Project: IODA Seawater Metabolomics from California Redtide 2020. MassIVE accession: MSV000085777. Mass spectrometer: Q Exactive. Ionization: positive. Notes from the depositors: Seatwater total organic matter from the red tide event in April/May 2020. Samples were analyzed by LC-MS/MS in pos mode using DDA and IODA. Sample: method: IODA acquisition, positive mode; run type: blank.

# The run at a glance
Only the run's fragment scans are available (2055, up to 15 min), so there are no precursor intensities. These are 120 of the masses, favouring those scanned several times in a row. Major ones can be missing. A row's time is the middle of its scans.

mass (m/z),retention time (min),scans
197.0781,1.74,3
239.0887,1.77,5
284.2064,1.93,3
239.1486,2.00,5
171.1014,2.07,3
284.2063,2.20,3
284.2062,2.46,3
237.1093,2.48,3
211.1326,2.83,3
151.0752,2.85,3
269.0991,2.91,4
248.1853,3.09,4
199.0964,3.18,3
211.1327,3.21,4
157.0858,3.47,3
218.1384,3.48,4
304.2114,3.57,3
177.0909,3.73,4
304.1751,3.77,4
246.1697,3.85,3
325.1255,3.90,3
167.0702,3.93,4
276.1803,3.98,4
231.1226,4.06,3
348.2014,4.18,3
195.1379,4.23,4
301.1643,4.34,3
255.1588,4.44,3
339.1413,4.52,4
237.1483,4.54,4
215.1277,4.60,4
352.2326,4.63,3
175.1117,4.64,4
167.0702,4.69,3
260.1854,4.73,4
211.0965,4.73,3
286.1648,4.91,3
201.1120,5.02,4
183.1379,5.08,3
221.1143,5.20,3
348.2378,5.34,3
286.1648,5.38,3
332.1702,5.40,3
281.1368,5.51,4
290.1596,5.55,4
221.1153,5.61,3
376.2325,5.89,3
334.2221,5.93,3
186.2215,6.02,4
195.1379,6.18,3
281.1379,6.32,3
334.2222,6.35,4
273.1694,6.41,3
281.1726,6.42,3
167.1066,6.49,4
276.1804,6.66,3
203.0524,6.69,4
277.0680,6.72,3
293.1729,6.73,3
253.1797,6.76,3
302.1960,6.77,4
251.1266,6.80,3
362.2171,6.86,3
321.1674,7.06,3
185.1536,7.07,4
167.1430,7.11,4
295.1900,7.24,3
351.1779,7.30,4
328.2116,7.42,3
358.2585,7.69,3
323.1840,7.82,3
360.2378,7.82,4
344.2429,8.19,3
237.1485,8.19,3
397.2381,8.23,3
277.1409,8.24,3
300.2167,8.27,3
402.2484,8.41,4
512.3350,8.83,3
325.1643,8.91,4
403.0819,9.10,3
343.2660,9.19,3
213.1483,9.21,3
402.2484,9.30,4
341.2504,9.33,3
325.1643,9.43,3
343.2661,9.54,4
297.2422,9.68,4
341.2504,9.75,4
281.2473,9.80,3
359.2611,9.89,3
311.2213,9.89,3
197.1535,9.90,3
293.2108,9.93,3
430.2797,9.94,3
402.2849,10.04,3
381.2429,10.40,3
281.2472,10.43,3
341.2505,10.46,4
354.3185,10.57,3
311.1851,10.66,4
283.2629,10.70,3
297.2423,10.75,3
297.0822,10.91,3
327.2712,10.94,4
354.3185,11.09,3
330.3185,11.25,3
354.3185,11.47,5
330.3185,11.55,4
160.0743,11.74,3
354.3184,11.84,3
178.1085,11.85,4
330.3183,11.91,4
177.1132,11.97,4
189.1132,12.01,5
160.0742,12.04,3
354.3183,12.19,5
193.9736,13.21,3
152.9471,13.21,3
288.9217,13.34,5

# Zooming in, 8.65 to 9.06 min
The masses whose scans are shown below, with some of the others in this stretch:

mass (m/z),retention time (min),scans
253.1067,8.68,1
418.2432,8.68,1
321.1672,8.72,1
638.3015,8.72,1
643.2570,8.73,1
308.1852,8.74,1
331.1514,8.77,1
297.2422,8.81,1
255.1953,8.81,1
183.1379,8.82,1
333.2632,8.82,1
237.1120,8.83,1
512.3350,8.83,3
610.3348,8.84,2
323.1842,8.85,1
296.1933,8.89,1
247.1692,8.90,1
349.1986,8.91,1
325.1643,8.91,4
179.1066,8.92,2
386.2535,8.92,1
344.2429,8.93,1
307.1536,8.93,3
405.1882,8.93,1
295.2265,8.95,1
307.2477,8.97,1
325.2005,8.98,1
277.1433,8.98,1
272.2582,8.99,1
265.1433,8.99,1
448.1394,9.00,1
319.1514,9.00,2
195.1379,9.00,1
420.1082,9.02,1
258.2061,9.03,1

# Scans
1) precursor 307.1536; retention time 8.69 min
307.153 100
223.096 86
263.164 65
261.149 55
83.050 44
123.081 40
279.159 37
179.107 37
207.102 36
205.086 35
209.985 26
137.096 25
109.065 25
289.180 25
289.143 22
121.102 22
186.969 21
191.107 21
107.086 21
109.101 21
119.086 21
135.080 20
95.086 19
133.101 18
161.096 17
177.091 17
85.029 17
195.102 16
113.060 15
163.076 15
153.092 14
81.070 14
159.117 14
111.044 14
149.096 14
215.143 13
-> Composition C17H23O5+; not identified further.
Possible structures for C17H22O5 [M+H]+ (probability):
- 8% CC(C)(C)C1C2OC(=O)C1C1(C)CC3OC34C(=O)OC2C14C
- 7% Tenulin, CC1CC2OC(=O)C3(C)C2C(OC3(C)O)C2(C)C(=O)C=CC12
- 85% not listed
Peak formulas, by exact mass:
- 81.070 = C6H9+
- 83.050 = C5H7O+
- 85.029 = C4H5O2+
- 95.086 = C7H11+
- 107.086 = C8H11+
- 109.065 = C7H9O+
- 109.101 = C8H13+
- 111.044 = C6H7O2+
- 113.060 = C6H9O2+
- 119.086 = C9H11+
- 149.096 = C10H13O+
- 153.092 = C9H13O2+
- 159.117 = C12H15+
- 161.096 = C11H13O+
- 163.076 = C10H11O2+
- 177.091 = C11H13O2+
- 179.107 = C11H15O2+
- 191.107 = C12H15O2+
- 195.102 = C11H15O3+
- 205.086 = C12H13O3+
- 207.102 = C12H15O3+
- 215.143 = C15H19O+ (loss of C2H4O4)
- 223.096 = C12H15O4+ (loss of C5H8O)
- 261.149 = C16H21O3+ (loss of CH2O2)
- 263.164 = C16H23O3+ (loss of CO2)
- 289.143 = C17H21O4+ (loss of H2O)
- 307.153 = precursor

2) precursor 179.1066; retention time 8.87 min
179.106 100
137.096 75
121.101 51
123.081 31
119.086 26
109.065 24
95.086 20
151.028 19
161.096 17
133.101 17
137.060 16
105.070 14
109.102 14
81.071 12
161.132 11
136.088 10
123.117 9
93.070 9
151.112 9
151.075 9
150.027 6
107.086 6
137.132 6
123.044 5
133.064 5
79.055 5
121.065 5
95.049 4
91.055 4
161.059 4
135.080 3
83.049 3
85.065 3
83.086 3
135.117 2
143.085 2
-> Composition C11H15O2+; not identified further.
Peak formulas, by exact mass:
- 79.055 = C6H7+
- 81.071 = C6H9+ (loss of C5H6O2)
- 83.049 = C5H7O+ (loss of C6H8O)
- 91.055 = C7H7+ (loss of C4H8O2)
- 93.070 = C7H9+ (loss of C4H6O2)
- 95.049 = C6H7O+ (loss of C5H8O)
- 95.086 = C7H11+ (loss of C4H4O2)
- 105.070 = C8H9+ (loss of C3H6O2)
- 107.086 = C8H11+ (loss of C3H4O2)
- 109.065 = C7H9O+ (loss of C4H6O)
- 109.102 = C8H13+ (loss of C3H2O2)
- 119.086 = C9H11+ (loss of C2H4O2)
- 121.065 = C8H9O+ (loss of C3H6O)
- 123.044 = C7H7O2+ (loss of C4H8)
- 123.117 = C9H15+ (loss of C2O2)
- 133.064 = C9H9O+ (loss of C2H6O)
- 136.088 = C9H12O+•
- 137.060 = C8H9O2+ (loss of C3H6)
- 151.075 = C9H11O2+ (loss of C2H4)
- 151.112 = C10H15O+ (loss of CO)
- 161.096 = C11H13O+ (loss of H2O)
- 179.106 = precursor

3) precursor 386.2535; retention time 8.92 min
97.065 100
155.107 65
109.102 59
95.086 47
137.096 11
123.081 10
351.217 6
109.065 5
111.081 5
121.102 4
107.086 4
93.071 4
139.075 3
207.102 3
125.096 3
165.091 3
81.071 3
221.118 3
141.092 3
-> Likely formula C20H32O6 ([M+NH4]+, ion C20H36NO6+).
Peak formulas, by exact mass:
- 95.086 = C7H11+
- 97.065 = C6H9O+
- 109.065 = C7H9O+
- 109.102 = C8H13+
- 111.081 = C7H11O+
- 155.107 = C9H15O2+
- 351.217 = C20H31O5+ (loss of H2O + NH3)

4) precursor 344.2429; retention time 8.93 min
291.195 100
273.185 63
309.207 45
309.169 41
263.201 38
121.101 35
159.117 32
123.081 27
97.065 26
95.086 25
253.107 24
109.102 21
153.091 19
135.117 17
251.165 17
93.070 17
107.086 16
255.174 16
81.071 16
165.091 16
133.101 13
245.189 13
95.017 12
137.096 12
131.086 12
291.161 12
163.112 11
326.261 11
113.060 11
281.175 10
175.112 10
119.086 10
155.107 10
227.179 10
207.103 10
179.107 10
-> Likely formula C18H30O5 ([M+NH4]+, ion C18H34NO5+).
Peak formulas, by exact mass:
- 81.071 = C6H9+
- 93.070 = C7H9+
- 95.086 = C7H11+
- 97.065 = C6H9O+
- 107.086 = C8H11+
- 109.102 = C8H13+
- 113.060 = C6H9O2+
- 119.086 = C9H11+
- 131.086 = C10H11+
- 135.117 = C10H15+
- 153.091 = C9H13O2+
- 155.107 = C9H15O2+
- 159.117 = C12H15+
- 163.112 = C11H15O+
- 165.091 = C10H13O2+
- 175.112 = C12H15O+
- 179.107 = C11H15O2+
- 227.179 = C17H23+
- 251.165 = C15H23O3+
- 255.174 = C18H23O+
- 263.201 = C17H27O2+
- 273.185 = C18H25O2+
- 281.175 = C16H25O4+
- 309.207 = C18H29O4+ (loss of H2O + NH3)

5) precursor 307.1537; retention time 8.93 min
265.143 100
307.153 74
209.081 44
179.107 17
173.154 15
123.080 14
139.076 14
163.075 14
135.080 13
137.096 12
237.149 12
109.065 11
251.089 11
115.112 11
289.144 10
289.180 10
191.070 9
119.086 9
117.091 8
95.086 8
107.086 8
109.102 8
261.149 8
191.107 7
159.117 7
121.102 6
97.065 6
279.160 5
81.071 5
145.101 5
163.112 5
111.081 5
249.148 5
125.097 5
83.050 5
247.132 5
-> Composition C17H23O5+; not identified further.
Peak formulas, by exact mass:
- 81.071 = C6H9+
- 83.050 = C5H7O+
- 95.086 = C7H11+
- 97.065 = C6H9O+
- 107.086 = C8H11+
- 109.065 = C7H9O+
- 109.102 = C8H13+
- 111.081 = C7H11O+
- 115.112 = C7H15O+
- 117.091 = C6H13O2+
- 119.086 = C9H11+
- 125.097 = C8H13O+
- 139.076 = C8H11O2+
- 145.101 = C11H13+
- 159.117 = C12H15+
- 163.112 = C11H15O+
- 179.107 = C11H15O2+
- 191.070 = C11H11O3+
- 191.107 = C12H15O2+
- 209.081 = C11H13O4+ (loss of C6H10O)
- 237.149 = C14H21O3+ (loss of C3H2O2)
- 261.149 = C16H21O3+ (loss of CH2O2)
- 265.143 = C15H21O4+ (loss of C2H2O)
- 279.160 = C16H23O4+ (loss of CO)
- 289.144 = C17H21O4+ (loss of H2O)
- 307.153 = precursor

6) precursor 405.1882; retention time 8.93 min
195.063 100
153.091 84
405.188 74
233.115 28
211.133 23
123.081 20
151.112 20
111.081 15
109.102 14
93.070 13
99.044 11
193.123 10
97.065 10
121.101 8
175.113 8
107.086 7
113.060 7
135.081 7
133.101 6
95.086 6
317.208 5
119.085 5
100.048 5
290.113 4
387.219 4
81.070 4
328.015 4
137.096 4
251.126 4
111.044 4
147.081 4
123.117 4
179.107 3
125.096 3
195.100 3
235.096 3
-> Best ion formula, uncertain: C20H30NaO7+. The call may need more than this one scan.
Peak formulas, by exact mass:
- 81.070 = C6H9+
- 93.070 = C7H9+
- 95.086 = C7H11+
- 97.065 = C6H9O+
- 99.044 = C5H7O2+
- 107.086 = C8H11+
- 109.102 = C8H13+
- 111.044 = C6H7O2+
- 111.081 = C7H11O+
- 113.060 = C6H9O2+
- 119.085 = C9H11+
- 151.112 = C10H15O+
- 153.091 = C9H13O2+
- 175.113 = C12H15O+
- 193.123 = C12H17O2+
- 195.063 = C8H12NaO4+
- 211.133 = C12H19O3+
- 233.115 = C12H18NaO3+
- 251.126 = C12H20NaO4+
- 405.188 = precursor

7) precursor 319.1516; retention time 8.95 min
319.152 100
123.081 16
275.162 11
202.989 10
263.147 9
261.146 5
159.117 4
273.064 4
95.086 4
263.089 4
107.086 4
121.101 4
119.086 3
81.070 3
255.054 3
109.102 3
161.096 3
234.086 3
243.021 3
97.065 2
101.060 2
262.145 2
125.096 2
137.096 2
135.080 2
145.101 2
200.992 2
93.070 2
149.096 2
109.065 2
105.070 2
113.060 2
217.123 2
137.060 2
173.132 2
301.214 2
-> Likely formula C16H24O5 ([M+Na]+, ion C16H24NaO5+).
Peak formulas, by exact mass:
- 81.070 = C6H9+
- 93.070 = C7H9+
- 95.086 = C7H11+
- 97.065 = C6H9O+
- 101.060 = C5H9O2+
- 105.070 = C8H9+
- 107.086 = C8H11+
- 109.065 = C7H9O+
- 109.102 = C8H13+
- 113.060 = C6H9O2+
- 119.086 = C9H11+
- 125.096 = C8H13O+
- 137.060 = C8H9O2+
- 149.096 = C10H13O+
- 159.117 = C12H15+
- 161.096 = C11H13O+
- 173.132 = C13H17+
- 217.123 = C14H17O2+
- 234.086 = C11H15NaO4+•
- 261.146 = C14H22NaO3+ (loss of C2H2O2)
- 263.089 = C12H16NaO5+ (loss of C4H8)
- 275.162 = C15H24NaO3+ (loss of CO2)
- 319.152 = precursor

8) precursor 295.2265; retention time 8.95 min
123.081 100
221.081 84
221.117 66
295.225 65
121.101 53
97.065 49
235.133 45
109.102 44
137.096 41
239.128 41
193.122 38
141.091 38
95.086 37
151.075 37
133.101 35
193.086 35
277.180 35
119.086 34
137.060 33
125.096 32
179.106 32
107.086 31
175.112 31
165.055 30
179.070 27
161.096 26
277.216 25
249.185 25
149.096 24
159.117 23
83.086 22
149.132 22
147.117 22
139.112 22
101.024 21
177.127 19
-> Precursor loses H2O to 277.216, C2H6O to 249.185. Fragments with one fitting formula: 149.132 C11H17+, 147.117 C11H15+, 119.086 C9H11+, 109.102 C8H13+, 107.086 C8H11+, 101.024 C4H5O3+, 97.065 C6H9O+, 95.086 C7H11+, 83.086 C6H11+.

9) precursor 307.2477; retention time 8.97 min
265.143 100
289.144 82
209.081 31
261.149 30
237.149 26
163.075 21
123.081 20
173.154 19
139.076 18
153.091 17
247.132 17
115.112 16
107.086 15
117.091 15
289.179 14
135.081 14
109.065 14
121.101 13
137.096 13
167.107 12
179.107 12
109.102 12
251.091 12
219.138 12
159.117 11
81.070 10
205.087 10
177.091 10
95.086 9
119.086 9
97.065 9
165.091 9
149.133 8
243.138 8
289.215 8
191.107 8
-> Fragments with one fitting formula: 149.133 C11H17+, 117.091 C6H13O2+, 115.112 C7H15O+, 109.102 C8H13+, 107.086 C8H11+, 97.065 C6H9O+, 95.086 C7H11+, 81.070 C6H9+.

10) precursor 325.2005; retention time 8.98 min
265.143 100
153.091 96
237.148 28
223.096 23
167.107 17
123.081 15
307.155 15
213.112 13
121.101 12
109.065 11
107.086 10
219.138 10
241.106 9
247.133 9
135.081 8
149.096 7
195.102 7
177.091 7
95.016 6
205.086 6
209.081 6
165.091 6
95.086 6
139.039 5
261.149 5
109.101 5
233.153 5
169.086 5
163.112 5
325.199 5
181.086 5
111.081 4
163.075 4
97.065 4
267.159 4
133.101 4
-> Best ion formula, uncertain: C18H29O5+. This ion alone may not settle the call.
Peak formulas, by exact mass:
- 95.086 = C7H11+
- 97.065 = C6H9O+
- 107.086 = C8H11+
- 109.065 = C7H9O+
- 109.101 = C8H13+
- 111.081 = C7H11O+
- 139.039 = C7H7O3+
- 149.096 = C10H13O+
- 153.091 = C9H13O2+
- 163.075 = C10H11O2+
- 163.112 = C11H15O+
- 165.091 = C10H13O2+
- 167.107 = C10H15O2+
- 169.086 = C9H13O3+
- 177.091 = C11H13O2+
- 181.086 = C10H13O3+
- 195.102 = C11H15O3+
- 209.081 = C11H13O4+
- 219.138 = C14H19O2+
- 223.096 = C12H15O4+
- 233.153 = C15H21O2+ (loss of C3H8O3)
- 237.148 = C14H21O3+ (loss of C4H8O2)
- 261.149 = C16H21O3+
- 265.143 = C15H21O4+ (loss of C3H8O)
- 267.159 = C15H23O4+ (loss of C3H6O)
- 325.199 = precursor

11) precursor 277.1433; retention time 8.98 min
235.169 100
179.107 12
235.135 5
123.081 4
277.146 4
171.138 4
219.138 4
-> Composition C16H21O4+; not identified further. This scan alone may not settle the call.

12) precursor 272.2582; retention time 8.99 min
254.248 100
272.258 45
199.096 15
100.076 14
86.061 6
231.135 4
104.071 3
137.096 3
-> Likely formula C16H33NO2 ([M+H]+, ion C16H34NO2+).
Peak formulas, by exact mass:
- 86.061 = C4H8NO+
- 100.076 = C5H10NO+
- 254.248 = C16H32NO+ (loss of H2O)
- 272.258 = precursor

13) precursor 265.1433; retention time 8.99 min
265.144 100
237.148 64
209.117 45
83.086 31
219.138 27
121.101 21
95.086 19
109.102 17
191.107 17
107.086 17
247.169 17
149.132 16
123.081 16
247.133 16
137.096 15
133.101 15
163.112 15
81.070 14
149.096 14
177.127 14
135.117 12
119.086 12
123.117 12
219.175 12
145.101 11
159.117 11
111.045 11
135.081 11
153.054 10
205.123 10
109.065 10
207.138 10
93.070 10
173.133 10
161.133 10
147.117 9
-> Composition C15H21O4+; not identified further.
Peak formulas, by exact mass:
- 81.070 = C6H9+
- 83.086 = C6H11+
- 93.070 = C7H9+
- 95.086 = C7H11+
- 107.086 = C8H11+
- 109.065 = C7H9O+
- 109.102 = C8H13+
- 111.045 = C6H7O2+
- 119.086 = C9H11+
- 123.117 = C9H15+
- 135.117 = C10H15+
- 145.101 = C11H13+
- 147.117 = C11H15+
- 149.096 = C10H13O+
- 149.132 = C11H17+
- 153.054 = C8H9O3+
- 159.117 = C12H15+
- 161.133 = C12H17+
- 163.112 = C11H15O+
- 173.133 = C13H17+ (loss of C2H4O4)
- 191.107 = C12H15O2+ (loss of C3H6O2)
- 205.123 = C13H17O2+ (loss of C2H4O2)
- 207.138 = C13H19O2+ (loss of C2H2O2)
- 209.117 = C12H17O3+ (loss of C3H4O)
- 219.138 = C14H19O2+ (loss of CH2O2)
- 237.148 = C14H21O3+ (loss of CO)
- 247.133 = C15H19O3+ (loss of H2O)
- 265.144 = precursor

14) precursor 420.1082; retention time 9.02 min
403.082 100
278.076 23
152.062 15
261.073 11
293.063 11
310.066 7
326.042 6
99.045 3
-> Composition C24H22NO2S2+; not identified further. This ion alone may not settle the call.
Peak formulas, by exact mass:
- 152.062 = C12H8+•
- 261.073 = C18H13S+
- 278.076 = C18H14OS+•
- 403.082 = C24H19O2S2+ (loss of NH3)

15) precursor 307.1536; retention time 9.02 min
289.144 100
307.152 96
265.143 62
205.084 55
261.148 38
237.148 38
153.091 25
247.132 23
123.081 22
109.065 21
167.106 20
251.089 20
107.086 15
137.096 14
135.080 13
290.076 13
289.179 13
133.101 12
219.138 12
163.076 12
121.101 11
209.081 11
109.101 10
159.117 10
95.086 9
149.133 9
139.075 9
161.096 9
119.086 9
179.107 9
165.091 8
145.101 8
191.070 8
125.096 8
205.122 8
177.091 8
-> Precursor loses H2O to 289.144, C2H2O to 265.143, CH2O2 to 261.148. Fragments with one fitting formula: 159.117 C12H15+, 149.133 C11H17+, 145.101 C11H13+, 119.086 C9H11+, 109.101 C8H13+, 109.065 C7H9O+, 107.086 C8H11+, 95.086 C7H11+.

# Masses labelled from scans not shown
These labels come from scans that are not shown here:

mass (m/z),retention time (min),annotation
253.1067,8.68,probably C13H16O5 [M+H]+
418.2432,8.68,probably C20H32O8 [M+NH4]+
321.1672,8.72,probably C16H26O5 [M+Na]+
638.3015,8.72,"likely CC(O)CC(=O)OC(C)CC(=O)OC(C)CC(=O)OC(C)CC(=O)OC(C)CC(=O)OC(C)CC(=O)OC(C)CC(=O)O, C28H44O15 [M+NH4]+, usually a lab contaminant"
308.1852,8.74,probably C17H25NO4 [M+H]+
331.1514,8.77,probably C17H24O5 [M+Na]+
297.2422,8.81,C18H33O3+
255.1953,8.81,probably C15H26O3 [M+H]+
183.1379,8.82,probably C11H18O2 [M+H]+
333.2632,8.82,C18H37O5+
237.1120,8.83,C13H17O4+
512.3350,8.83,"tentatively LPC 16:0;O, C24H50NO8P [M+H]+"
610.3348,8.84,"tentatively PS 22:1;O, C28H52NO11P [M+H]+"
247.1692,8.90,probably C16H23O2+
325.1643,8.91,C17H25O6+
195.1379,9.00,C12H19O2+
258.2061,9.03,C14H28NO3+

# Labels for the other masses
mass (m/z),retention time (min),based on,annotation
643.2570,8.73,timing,"probably [M+Na]+ of the molecule that gives 638.3015 (C28H44O15), usually a lab contaminant"
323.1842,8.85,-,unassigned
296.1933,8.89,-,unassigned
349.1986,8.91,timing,probably [M+Na]+ of the molecule that gives 344.2429 (C18H30O5)
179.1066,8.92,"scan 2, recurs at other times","C11H15O2+ (perhaps background, or a peak's tail)"
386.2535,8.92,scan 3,probably C20H32O6 [M+NH4]+
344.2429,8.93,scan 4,probably C18H30O5 [M+NH4]+
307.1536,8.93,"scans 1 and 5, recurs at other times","C17H23O5+ (perhaps background, or a peak's tail)"
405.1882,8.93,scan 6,tentatively C20H30NaO7+
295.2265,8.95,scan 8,unassigned
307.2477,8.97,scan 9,unassigned
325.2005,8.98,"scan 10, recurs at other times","tentatively C18H29O5+ (perhaps background, or a peak's tail)"
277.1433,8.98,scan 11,probably C16H21O4+
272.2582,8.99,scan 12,probably C16H33NO2 [M+H]+
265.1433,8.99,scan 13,C15H21O4+
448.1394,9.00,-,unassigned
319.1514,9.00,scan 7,probably C16H24O5 [M+Na]+
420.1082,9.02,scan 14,probably C24H22NO2S2+

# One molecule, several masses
- At 8.72 min, 2 masses probably come from one molecule, likely CC(O)CC(=O)OC(C)CC(=O)OC(C)CC(=O)OC(C)CC(=O)OC(C)CC(=O)OC(C)CC(=O)OC(C)CC(=O)O (C28H44O15), usually a lab contaminant: 638.3015 [M+NH4]+ and 643.2570 [M+Na]+.
- At 8.93 min, 2 masses probably come from one molecule, C18H30O5: 344.2429 [M+NH4]+ and 349.1986 [M+Na]+.